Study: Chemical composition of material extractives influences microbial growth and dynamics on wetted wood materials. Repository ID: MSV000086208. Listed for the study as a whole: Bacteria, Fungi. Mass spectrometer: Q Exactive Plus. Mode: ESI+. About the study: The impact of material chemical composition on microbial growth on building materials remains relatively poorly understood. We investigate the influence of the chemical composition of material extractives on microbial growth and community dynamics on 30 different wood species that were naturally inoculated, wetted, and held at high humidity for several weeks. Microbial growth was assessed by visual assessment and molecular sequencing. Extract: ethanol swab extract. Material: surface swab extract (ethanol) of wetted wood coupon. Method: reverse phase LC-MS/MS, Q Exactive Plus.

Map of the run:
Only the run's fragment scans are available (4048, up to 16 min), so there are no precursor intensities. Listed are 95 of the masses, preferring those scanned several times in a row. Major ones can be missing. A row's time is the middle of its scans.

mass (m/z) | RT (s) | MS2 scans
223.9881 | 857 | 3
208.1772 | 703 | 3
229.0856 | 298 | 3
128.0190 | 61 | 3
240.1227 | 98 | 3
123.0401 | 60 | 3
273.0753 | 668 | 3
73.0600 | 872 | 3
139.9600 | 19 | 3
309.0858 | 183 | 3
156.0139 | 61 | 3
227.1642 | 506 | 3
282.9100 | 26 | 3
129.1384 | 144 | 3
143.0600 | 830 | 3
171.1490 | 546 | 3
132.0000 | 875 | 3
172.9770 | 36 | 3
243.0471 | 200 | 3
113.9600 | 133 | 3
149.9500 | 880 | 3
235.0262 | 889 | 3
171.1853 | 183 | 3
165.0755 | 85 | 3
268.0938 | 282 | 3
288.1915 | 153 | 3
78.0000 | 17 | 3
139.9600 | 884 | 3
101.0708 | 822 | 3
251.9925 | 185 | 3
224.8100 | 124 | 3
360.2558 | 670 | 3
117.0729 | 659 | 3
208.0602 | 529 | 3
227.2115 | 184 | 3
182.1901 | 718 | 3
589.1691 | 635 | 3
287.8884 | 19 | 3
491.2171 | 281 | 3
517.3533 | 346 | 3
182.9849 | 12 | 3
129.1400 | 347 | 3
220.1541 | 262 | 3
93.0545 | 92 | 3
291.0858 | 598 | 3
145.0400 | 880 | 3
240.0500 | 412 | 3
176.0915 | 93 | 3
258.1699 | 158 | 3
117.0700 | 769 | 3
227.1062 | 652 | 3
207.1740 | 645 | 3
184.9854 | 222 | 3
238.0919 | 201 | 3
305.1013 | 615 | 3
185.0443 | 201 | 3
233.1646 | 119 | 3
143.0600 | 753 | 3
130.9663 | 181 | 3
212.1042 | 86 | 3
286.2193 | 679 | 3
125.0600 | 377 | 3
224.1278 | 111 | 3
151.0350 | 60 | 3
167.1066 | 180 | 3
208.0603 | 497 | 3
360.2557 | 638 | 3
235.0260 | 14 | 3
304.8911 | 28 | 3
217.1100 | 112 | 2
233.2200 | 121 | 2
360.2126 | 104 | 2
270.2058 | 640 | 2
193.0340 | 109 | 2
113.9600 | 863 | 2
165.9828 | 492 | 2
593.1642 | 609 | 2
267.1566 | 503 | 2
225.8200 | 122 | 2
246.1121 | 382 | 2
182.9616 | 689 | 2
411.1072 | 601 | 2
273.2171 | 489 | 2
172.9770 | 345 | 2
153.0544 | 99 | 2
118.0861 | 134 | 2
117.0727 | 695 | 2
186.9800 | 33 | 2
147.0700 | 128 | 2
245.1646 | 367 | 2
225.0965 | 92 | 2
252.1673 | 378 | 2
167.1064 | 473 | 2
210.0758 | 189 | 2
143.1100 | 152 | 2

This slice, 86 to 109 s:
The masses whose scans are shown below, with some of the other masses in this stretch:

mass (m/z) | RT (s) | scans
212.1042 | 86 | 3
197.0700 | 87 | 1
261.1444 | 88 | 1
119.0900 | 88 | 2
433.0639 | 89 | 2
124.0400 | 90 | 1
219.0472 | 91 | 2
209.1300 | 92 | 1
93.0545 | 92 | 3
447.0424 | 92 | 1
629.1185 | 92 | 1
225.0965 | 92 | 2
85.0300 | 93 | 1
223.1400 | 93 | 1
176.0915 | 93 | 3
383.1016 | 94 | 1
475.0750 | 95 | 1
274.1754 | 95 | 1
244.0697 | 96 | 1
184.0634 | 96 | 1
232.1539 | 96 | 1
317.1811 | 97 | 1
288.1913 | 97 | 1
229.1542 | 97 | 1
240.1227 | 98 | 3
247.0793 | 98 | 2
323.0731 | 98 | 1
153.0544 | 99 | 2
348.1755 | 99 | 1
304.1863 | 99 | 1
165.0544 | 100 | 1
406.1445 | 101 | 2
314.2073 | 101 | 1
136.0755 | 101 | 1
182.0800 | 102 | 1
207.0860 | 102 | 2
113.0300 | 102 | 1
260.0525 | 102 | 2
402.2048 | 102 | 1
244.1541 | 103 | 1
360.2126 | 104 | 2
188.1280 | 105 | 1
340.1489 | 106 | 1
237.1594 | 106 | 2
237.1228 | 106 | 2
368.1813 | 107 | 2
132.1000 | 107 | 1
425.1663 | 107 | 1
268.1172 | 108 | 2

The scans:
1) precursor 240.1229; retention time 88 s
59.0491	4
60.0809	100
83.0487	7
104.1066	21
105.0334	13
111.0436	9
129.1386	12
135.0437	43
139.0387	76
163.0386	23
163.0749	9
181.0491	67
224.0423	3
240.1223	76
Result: Low-mass fragments fit 104.1066 C5H14NO+, 60.0809 C3H10N+.

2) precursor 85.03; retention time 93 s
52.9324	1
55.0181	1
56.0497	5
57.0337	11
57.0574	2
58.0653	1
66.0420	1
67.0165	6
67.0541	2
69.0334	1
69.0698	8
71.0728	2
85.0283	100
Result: Low-mass fragments fit 57.0337 C3H5O+, 55.0181 C3H3O+.

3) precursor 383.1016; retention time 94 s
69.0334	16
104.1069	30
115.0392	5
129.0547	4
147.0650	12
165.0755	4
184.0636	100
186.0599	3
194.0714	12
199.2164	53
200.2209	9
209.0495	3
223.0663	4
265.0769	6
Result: Low-mass fragments fit 115.0392 C5H7O3+, 104.1069 C5H14NO+.

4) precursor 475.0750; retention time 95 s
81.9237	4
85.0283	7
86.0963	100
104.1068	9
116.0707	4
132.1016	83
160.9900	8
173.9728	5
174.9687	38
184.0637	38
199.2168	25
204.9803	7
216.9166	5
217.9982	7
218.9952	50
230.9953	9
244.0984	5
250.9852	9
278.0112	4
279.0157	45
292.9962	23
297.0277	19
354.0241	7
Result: Low-mass fragments fit 104.1068 C5H14NO+, 86.0963 C5H12N+, 85.0283 C4H5O2+.

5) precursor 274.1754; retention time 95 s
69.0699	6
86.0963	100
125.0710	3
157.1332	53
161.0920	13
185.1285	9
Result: Low-mass fragments fit 86.0963 C5H12N+, 69.0699 C5H9+.

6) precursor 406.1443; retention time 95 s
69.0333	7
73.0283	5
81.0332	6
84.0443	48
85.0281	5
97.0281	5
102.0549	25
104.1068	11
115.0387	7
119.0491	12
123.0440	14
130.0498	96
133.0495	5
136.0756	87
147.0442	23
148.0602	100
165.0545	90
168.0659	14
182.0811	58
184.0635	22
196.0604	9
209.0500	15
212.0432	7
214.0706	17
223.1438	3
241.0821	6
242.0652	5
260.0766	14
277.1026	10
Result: Low-mass fragments fit 130.0498 C5H8NO3+, 115.0387 C5H7O3+, 104.1068 C5H14NO+, 102.0549 C4H8NO2+, 85.0281 C4H5O2+, 84.0443 C4H6NO+.

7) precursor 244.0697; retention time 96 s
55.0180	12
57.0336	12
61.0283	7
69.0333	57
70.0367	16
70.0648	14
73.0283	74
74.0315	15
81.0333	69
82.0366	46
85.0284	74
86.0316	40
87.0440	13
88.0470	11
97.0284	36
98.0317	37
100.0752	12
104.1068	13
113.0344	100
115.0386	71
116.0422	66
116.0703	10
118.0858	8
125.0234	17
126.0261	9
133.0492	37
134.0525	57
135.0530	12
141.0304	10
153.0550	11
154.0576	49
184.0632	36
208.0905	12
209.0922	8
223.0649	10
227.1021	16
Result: Low-mass fragments fit 153.0550 C8H9O3+, 115.0386 C5H7O3+, 87.0440 C4H7O2+, 85.0284 C4H5O2+, 73.0283 C3H5O2+, 70.0648 C4H8N+, 61.0283 C2H5O2+, 57.0336 C3H5O+, 55.0180 C3H3O+.

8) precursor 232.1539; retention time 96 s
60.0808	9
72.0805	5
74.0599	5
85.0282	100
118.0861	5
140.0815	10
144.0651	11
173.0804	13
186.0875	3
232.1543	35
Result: acylcarnitine; CAR 4:0; C11H21NO4; [M+H]+.
Fragment ions:
232.1543 precursor
173.0804 C8H13O4+ loss of C3H9N
144.0651 C6H10NO3+ loss of C5H12O
118.0861 C5H12NO2+
85.0282 C4H5O2+
74.0599 C3H8NO+
72.0805 C4H10N+
60.0808 C3H10N+

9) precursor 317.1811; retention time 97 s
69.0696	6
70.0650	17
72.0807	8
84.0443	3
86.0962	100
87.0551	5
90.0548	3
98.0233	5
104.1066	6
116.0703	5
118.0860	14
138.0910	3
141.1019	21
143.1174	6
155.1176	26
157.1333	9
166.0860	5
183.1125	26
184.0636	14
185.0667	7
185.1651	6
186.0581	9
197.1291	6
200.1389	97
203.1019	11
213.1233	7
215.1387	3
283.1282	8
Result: Low-mass fragments fit 118.0860 C5H12NO2+, 116.0703 C5H10NO2+, 104.1066 C5H14NO+, 98.0233 C4H4NO2+, 86.0962 C5H12N+, 72.0807 C4H10N+, 70.0650 C4H8N+, 69.0696 C5H9+.

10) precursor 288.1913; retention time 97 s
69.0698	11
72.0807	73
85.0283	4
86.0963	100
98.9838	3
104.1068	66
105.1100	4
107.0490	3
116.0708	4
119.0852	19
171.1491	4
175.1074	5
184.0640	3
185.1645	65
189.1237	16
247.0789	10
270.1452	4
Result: Low-mass fragments fit 119.0852 C9H11+, 104.1068 C5H14NO+, 86.0963 C5H12N+, 72.0807 C4H10N+, 69.0698 C5H9+.

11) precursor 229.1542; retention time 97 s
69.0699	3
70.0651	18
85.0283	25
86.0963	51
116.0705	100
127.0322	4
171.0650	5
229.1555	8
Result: H-Ile-Pro-OH, C11H20N2O3, [M+H]+, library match (level 2). SMILES CCC(C)C(N)C(=O)N1CCCC1C(=O)O No standard was run, so an isomer is possible.
Fragment ions:
229.1555 precursor
116.0705 C5H10NO2+
86.0963 C5H12N+
70.0651 C4H8N+
69.0699 C5H9+

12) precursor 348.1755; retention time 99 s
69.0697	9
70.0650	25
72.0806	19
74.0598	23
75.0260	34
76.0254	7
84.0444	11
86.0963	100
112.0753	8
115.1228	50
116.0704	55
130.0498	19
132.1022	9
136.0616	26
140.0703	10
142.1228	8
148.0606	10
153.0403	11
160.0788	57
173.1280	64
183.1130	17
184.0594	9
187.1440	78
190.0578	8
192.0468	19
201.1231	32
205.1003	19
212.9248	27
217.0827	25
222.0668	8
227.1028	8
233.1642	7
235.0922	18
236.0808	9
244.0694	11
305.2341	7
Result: Low-mass fragments fit 130.0498 C5H8NO3+, 116.0704 C5H10NO2+, 115.1228 C6H15N2+, 86.0963 C5H12N+, 84.0444 C4H6NO+, 74.0598 C3H8NO+, 72.0806 C4H10N+, 70.0650 C4H8N+, 69.0697 C5H9+.

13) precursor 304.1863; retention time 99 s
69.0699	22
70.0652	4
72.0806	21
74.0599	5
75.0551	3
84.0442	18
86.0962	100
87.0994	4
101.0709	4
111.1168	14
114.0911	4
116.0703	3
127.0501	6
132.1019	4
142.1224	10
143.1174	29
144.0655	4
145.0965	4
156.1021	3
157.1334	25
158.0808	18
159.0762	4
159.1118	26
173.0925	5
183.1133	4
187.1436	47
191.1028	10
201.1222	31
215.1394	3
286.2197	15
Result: Low-mass fragments fit 111.1168 C8H15+, 86.0962 C5H12N+, 84.0442 C4H6NO+, 74.0599 C3H8NO+, 72.0806 C4H10N+, 69.0699 C5H9+.

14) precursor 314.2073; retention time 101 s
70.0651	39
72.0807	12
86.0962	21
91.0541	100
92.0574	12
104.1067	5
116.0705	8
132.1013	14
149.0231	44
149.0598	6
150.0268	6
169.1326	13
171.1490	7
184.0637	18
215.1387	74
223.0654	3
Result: Low-mass fragments fit 116.0705 C5H10NO2+, 91.0541 C7H7+, 86.0962 C5H12N+, 72.0807 C4H10N+, 70.0651 C4H8N+.

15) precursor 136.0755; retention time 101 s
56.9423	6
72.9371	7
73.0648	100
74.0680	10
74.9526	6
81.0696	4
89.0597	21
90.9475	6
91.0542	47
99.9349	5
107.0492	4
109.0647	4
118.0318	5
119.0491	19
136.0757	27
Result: Low-mass fragments fit 91.0542 C7H7+. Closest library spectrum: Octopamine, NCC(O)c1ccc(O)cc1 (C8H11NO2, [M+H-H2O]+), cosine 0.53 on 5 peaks; too weak to name it.

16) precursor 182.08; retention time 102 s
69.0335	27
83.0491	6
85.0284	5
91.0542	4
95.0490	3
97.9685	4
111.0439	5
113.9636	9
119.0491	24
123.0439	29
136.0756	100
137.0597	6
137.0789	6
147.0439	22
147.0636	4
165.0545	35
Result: Tentative: Tyrosine (C9H11NO3, [M+H]+), NC(Cc1ccc(O)cc1)C(=O)O, or a close isomer.
Fragment ions:
165.0545 C9H9O3+ loss of NH3
147.0439 C9H7O2+ loss of H2O + NH3
137.0597 C8H9O2+ loss of CH3NO
136.0756 C8H10NO+ loss of CH2O2
123.0439 C7H7O2+ loss of C2H5NO
119.0491 C8H7O+ loss of CH5NO2
95.0490 C6H7O+ loss of C3H5NO2
91.0542 C7H7+ loss of C2H5NO3

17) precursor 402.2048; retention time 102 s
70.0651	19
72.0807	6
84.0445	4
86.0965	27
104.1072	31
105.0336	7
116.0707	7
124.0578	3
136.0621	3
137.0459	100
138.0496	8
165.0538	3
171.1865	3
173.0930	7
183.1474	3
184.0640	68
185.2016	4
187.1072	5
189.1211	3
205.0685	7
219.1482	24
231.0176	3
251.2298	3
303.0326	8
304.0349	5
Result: Low-mass fragments fit 116.0707 C5H10NO2+, 104.1072 C5H14NO+, 86.0965 C5H12N+, 72.0807 C4H10N+, 70.0651 C4H8N+.

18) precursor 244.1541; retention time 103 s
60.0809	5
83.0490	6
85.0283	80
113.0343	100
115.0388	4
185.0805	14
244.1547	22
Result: [M+H]+ of CAR 5:1, C12H21NO4 (rule-based lipid annotation).
Fragment ions:
244.1547 precursor
185.0805 C9H13O4+ loss of C3H9N
85.0283 C4H5O2+
83.0490 C5H7O+
60.0809 C3H10N+

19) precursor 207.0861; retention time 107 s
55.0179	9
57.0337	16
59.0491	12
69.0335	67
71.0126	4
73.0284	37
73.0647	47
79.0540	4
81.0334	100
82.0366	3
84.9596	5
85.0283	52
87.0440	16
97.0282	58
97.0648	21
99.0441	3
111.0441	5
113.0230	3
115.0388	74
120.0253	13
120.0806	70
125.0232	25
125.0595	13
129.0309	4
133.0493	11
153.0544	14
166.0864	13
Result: Low-mass fragments fit 115.0388 C5H7O3+, 87.0440 C4H7O2+, 85.0283 C4H5O2+, 73.0284 C3H5O2+, 59.0491 C3H7O+, 57.0337 C3H5O+, 55.0179 C3H3O+.

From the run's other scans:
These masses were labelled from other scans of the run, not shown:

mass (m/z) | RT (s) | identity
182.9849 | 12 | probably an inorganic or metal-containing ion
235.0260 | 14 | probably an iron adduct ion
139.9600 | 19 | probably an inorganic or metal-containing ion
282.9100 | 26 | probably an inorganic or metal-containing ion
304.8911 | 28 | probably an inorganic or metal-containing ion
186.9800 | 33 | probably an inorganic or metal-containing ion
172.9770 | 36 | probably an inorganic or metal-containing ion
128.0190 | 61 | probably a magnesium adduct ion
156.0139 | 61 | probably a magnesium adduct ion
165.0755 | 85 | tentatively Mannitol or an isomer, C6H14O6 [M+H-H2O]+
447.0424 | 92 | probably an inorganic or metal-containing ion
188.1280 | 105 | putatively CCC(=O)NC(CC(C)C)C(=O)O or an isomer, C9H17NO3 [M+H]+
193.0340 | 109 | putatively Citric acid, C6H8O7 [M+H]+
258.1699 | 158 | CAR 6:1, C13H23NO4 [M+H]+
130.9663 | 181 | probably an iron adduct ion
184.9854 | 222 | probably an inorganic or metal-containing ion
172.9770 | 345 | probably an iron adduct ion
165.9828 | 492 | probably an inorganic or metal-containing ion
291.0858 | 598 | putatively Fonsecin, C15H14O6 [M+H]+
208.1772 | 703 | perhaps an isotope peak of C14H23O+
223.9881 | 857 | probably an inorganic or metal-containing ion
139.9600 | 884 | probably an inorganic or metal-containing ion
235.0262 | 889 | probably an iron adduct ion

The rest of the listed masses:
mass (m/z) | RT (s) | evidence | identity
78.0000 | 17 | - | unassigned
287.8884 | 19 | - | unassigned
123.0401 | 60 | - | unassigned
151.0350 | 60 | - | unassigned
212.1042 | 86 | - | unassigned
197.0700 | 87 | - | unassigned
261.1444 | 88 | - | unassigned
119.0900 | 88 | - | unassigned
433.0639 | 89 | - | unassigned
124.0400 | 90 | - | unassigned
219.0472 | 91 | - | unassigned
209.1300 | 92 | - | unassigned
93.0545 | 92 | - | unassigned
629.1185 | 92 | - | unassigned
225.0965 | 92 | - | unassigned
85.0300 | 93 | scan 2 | unassigned
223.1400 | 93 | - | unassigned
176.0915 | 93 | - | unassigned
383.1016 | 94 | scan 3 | unassigned
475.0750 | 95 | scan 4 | unassigned
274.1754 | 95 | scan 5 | unassigned
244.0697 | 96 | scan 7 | unassigned
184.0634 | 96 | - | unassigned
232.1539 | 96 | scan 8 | CAR 4:0, C11H21NO4 [M+H]+
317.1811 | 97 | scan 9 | unassigned
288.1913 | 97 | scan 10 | unassigned
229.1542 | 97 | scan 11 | putatively H-Ile-Pro-OH or an isomer, C11H20N2O3 [M+H]+
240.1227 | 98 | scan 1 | unassigned
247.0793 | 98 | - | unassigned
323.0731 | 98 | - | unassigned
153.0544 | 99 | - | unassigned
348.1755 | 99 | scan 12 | unassigned
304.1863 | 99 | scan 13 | unassigned
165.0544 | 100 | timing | probably [M+H-NH3]+ of the molecule that gives 182.0800 (tentatively Tyrosine or an isomer)
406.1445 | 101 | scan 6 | unassigned
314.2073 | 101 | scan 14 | unassigned
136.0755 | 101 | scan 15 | unassigned
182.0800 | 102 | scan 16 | tentatively Tyrosine or an isomer, C9H11NO3 [M+H]+
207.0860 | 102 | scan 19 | unassigned
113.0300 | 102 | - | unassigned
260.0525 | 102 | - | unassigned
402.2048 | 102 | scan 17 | unassigned
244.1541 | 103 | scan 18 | CAR 5:1, C12H21NO4 [M+H]+
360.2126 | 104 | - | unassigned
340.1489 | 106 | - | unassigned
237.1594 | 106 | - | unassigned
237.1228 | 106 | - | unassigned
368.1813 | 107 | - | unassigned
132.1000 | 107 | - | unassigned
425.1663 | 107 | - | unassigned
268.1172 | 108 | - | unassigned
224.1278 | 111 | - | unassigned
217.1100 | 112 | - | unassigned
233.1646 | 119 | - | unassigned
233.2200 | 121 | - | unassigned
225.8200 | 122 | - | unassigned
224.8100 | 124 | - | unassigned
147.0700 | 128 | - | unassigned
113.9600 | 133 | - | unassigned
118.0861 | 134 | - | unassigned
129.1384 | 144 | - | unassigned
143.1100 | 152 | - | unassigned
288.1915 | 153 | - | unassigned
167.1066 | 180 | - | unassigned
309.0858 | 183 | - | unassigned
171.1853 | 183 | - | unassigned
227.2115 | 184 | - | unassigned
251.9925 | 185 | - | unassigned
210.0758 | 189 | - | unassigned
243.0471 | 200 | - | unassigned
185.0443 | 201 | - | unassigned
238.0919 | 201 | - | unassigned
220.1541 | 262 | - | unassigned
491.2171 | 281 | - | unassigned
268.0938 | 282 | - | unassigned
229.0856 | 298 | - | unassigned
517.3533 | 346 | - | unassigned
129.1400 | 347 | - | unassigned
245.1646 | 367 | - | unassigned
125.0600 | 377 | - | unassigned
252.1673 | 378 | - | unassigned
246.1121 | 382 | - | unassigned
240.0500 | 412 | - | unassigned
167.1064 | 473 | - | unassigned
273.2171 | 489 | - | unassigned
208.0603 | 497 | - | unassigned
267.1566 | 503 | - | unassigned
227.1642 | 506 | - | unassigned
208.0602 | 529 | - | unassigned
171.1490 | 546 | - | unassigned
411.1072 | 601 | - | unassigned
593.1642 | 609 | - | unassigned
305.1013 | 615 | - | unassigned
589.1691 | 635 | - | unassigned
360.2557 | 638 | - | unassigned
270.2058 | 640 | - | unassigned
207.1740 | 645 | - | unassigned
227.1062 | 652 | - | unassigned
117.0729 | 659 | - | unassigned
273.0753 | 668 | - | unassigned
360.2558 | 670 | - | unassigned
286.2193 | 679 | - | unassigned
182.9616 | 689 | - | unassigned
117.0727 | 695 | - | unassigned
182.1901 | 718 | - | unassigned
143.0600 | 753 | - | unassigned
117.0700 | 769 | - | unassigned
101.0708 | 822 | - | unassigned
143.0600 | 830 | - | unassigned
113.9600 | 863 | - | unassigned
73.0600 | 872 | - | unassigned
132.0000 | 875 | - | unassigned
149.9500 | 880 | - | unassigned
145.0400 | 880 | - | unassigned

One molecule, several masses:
- At 102 s, 2 masses probably come from one molecule, tentatively Tyrosine or an isomer (C9H11NO3): 182.0800 [M+H]+ and 165.0544 [M+H-NH3]+.